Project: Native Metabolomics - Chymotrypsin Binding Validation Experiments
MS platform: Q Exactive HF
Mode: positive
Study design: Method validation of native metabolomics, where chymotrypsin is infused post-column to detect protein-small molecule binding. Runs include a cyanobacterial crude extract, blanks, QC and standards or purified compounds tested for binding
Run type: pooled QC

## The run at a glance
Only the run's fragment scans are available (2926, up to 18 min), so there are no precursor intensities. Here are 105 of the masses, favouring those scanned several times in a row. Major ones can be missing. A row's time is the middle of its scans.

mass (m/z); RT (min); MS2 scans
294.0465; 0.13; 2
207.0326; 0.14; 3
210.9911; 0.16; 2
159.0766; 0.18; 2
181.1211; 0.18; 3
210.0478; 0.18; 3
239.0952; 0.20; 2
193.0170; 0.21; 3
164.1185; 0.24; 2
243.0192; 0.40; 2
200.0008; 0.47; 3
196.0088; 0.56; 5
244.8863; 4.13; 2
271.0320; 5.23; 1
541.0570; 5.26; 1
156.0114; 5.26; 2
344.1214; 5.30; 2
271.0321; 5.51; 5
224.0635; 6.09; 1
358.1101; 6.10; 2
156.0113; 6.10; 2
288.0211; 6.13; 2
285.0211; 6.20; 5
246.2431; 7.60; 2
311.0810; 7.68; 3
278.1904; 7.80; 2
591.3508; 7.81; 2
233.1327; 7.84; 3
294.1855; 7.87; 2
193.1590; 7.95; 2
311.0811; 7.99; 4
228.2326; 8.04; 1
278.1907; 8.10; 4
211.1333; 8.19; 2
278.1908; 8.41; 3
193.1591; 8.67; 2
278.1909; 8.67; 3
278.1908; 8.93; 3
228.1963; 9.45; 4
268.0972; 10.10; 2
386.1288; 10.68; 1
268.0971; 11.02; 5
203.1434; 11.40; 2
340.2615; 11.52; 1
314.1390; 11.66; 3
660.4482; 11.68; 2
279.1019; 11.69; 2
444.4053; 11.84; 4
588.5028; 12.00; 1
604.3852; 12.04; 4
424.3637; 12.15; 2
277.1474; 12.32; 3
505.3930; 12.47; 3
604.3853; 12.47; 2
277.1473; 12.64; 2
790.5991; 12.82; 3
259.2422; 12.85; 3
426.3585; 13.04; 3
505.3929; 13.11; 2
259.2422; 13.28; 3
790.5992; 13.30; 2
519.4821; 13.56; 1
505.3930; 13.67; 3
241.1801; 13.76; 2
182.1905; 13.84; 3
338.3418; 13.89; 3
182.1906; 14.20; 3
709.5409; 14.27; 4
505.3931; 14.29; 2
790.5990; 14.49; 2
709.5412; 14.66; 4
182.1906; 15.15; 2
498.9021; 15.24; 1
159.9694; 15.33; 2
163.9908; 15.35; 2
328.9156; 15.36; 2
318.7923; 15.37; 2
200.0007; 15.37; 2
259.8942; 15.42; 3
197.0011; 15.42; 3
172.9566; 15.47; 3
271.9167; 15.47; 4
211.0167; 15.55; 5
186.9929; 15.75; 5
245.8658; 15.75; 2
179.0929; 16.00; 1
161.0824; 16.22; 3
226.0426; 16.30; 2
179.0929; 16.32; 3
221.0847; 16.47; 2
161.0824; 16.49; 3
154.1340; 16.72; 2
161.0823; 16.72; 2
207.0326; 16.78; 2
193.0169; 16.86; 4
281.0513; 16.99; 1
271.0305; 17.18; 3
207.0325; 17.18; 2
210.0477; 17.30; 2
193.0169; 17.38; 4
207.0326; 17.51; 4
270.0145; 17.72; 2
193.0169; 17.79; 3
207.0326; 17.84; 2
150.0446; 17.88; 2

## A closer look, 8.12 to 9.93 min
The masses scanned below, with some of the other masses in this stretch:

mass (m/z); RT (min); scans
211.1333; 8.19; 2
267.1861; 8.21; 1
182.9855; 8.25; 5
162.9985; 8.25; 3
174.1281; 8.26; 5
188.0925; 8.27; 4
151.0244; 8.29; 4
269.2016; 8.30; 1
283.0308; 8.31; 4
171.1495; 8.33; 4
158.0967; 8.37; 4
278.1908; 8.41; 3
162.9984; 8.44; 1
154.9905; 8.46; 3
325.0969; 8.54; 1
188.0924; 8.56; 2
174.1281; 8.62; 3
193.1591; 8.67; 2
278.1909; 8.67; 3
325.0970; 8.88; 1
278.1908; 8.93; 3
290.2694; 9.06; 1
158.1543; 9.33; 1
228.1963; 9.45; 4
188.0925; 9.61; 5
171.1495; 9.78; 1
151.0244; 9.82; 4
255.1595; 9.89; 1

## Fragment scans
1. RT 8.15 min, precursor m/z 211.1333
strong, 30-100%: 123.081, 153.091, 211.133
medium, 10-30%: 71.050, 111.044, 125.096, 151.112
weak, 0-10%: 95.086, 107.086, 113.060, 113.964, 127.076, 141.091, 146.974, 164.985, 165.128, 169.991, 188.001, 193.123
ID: The ion is C12H19O3+. (p = 1.00).
Peak assignments:
- 71.050 C4H7O+
- 95.086 C7H11+
- 107.086 C8H11+
- 111.044 C6H7O2+
- 123.081 C8H11O+ loss of C4H8O2
- 125.096 C8H13O+ loss of C4H6O2
- 141.091 C8H13O2+ loss of C4H6O
- 151.112 C10H15O+ loss of C2H4O2
- 153.091 C9H13O2+ loss of C3H6O
- 165.128 C11H17O+ loss of CH2O2
- 193.123 C12H17O2+ loss of H2O
- 211.133 precursor

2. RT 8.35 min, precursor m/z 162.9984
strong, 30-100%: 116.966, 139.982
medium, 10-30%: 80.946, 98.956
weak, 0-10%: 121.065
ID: Likely inorganic or metal-containing ion. (p = 0.80)

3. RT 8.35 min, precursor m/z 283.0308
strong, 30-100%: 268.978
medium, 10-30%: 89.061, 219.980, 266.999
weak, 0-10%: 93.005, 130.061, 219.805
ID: Likely inorganic or metal-containing ion. This scan alone may not settle the call. (p = 0.78)

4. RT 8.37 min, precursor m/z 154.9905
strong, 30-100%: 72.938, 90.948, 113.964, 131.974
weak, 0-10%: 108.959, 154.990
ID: Likely inorganic or metal-containing ion. (p = 0.80)

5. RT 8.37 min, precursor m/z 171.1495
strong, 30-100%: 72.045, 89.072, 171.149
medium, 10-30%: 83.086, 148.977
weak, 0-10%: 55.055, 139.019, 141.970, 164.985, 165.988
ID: C9H19N2O+; most likely C9H18N2O as [M+H]+. No structure assigned. (p = 0.89).
Structure candidates for C9H18N2O [M+H]+, most likely first:
- 3-Cyclohexyl-1,1-dimethylurea, CN(C)C(=O)NC1CCCCC1: 0.23
- other: 0.77
Peak assignments:
- 55.055 C4H7+
- 72.045 C3H6NO+ loss of C6H13N
- 83.086 C6H11+ loss of C3H8N2O
- 89.072 C3H9N2O+ loss of C6H10
- 171.149 precursor

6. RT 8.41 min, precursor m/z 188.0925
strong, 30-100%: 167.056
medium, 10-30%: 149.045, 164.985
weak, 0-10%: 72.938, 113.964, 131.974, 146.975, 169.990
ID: Likely siloxane background ion. (p = 0.95)

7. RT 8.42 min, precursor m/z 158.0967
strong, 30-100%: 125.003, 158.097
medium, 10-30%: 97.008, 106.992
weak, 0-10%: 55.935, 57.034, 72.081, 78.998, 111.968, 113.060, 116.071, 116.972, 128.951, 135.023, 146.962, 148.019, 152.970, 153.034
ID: Formula: undetermined. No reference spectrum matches.

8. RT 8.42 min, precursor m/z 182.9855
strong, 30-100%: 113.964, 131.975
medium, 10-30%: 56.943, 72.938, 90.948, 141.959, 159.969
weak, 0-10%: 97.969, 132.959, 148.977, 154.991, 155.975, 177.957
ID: Likely inorganic or metal-containing ion. (p = 0.80)

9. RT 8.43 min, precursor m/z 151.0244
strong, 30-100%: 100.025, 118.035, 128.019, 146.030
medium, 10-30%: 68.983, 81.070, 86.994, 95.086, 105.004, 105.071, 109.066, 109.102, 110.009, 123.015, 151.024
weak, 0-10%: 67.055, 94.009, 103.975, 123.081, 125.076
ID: Formula: undetermined. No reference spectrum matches.

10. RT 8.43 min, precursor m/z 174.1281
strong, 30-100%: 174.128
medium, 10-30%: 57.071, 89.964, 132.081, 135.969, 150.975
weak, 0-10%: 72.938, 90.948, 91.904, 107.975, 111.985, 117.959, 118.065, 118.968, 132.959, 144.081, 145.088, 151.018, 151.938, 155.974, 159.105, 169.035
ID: Likely 2,2,4-Trimethyl-1,2-dihydroquinoline, CC1=CC(C)(C)Nc2ccccc21 (C12H15N, [M+H]+).

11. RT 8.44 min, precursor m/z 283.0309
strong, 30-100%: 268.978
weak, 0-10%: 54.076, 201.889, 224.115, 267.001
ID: Likely inorganic or metal-containing ion. This scan alone may not settle the call. (p = 0.78)

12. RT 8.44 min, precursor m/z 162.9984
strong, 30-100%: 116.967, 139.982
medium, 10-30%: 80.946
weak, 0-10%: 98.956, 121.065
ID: Likely inorganic or metal-containing ion. (p = 0.80)

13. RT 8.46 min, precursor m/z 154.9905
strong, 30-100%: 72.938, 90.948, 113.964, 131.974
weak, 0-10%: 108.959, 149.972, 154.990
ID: Likely inorganic or metal-containing ion. (p = 0.80)

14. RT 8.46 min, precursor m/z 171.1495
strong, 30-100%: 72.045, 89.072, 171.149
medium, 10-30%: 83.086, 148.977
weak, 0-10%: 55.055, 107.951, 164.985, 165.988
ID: C9H19N2O+; most likely C9H18N2O as [M+H]+. No structure assigned. (p = 0.89).
Structure candidates for C9H18N2O [M+H]+, most likely first:
- 3-Cyclohexyl-1,1-dimethylurea, CN(C)C(=O)NC1CCCCC1: 0.24
- other: 0.76
Peak assignments:
- 55.055 C4H7+
- 72.045 C3H6NO+ loss of C6H13N
- 83.086 C6H11+ loss of C3H8N2O
- 89.072 C3H9N2O+ loss of C6H10
- 171.149 precursor

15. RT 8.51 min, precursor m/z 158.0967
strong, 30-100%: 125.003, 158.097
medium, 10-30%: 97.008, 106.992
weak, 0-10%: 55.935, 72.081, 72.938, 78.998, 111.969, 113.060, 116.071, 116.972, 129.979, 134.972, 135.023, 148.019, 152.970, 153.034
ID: Formula: undetermined. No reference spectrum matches.

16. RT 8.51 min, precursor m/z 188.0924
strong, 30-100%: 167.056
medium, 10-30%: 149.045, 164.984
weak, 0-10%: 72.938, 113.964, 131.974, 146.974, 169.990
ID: Likely siloxane background ion. (p = 0.95)

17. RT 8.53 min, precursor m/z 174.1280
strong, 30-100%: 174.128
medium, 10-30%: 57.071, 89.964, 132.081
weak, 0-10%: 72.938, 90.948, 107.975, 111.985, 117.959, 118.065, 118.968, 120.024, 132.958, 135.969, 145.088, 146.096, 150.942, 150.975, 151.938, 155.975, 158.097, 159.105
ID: Likely 2,2,4-Trimethyl-1,2-dihydroquinoline, CC1=CC(C)(C)Nc2ccccc21 (C12H15N, [M+H]+).

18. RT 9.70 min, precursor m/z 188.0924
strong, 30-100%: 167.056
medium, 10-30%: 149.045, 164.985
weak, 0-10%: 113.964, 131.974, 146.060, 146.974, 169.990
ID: Likely siloxane background ion. (p = 0.95)

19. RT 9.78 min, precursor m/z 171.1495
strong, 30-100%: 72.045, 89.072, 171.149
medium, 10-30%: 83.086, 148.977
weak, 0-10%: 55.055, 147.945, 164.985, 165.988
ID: C9H19N2O+; most likely C9H18N2O as [M+H]+. No structure assigned. (p = 0.97).
Structure candidates for C9H18N2O [M+H]+, most likely first:
- 3-Cyclohexyl-1,1-dimethylurea, CN(C)C(=O)NC1CCCCC1: 0.29
- other: 0.71
Peak assignments:
- 55.055 C4H7+
- 72.045 C3H6NO+ loss of C6H13N
- 83.086 C6H11+ loss of C3H8N2O
- 89.072 C3H9N2O+ loss of C6H10
- 171.149 precursor

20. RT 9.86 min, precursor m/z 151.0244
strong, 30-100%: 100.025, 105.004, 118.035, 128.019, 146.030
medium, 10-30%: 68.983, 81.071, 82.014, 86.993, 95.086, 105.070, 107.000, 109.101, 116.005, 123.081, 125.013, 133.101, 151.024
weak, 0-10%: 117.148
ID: Formula: undetermined. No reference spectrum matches.

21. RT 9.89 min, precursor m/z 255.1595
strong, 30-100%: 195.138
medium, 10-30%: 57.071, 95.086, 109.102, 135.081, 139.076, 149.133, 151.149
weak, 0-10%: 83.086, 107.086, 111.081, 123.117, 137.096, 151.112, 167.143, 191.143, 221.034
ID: C14H23O4+; most likely C14H22O4 as [M+H]+. No structure assigned. (p = 0.90).
Peak assignments:
- 57.071 C4H9+
- 83.086 C6H11+
- 95.086 C7H11+
- 107.086 C8H11+
- 109.102 C8H13+
- 111.081 C7H11O+
- 123.117 C9H15+
- 135.081 C9H11O+
- 137.096 C9H13O+
- 139.076 C8H11O2+
- 149.133 C11H17+
- 151.112 C10H15O+
- 151.149 C11H19+
- 167.143 C11H19O+ loss of C3H4O3
- 195.138 C12H19O2+ loss of C2H4O2

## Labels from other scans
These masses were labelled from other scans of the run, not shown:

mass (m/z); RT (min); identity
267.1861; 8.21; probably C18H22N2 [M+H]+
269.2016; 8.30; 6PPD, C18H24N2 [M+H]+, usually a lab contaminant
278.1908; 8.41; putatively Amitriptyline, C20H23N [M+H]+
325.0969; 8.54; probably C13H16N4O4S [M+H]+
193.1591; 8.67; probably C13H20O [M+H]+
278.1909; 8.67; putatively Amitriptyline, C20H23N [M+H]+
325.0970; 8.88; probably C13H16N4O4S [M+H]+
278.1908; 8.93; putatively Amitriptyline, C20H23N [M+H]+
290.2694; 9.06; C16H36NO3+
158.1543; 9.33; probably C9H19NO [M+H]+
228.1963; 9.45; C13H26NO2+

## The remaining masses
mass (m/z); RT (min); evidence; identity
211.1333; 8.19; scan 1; C12H19O3+
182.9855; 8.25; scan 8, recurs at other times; probably an inorganic or metal-containing ion (perhaps background, or a peak's tail)
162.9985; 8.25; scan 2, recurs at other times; probably an inorganic or metal-containing ion (perhaps background, or a peak's tail)
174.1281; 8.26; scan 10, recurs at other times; likely 2,2,4-Trimethyl-1,2-dihydroquinoline, C12H15N [M+H]+, usually a lab contaminant (perhaps background, or a peak's tail)
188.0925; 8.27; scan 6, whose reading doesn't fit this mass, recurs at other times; unlabelled (perhaps background, or a peak's tail)
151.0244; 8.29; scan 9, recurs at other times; unlabelled (perhaps background, or a peak's tail)
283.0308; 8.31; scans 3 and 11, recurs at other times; probably an inorganic or metal-containing ion (perhaps background, or a peak's tail)
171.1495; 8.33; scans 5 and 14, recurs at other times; probably C9H18N2O [M+H]+ (perhaps background, or a peak's tail)
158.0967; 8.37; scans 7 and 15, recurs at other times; unlabelled (perhaps background, or a peak's tail)
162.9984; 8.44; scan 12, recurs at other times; probably an inorganic or metal-containing ion (perhaps background, or a peak's tail)
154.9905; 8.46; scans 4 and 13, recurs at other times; probably an inorganic or metal-containing ion (perhaps background, or a peak's tail)
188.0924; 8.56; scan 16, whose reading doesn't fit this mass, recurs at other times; unlabelled (perhaps background, or a peak's tail)
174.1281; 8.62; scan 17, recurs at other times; likely 2,2,4-Trimethyl-1,2-dihydroquinoline, C12H15N [M+H]+, usually a lab contaminant (perhaps background, or a peak's tail)
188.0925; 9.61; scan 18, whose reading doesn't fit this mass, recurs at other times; unlabelled (perhaps background, or a peak's tail)
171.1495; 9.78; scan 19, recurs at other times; probably C9H18N2O [M+H]+ (perhaps background, or a peak's tail)
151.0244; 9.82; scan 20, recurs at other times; unlabelled (perhaps background, or a peak's tail)
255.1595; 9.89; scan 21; probably C14H22O4 [M+H]+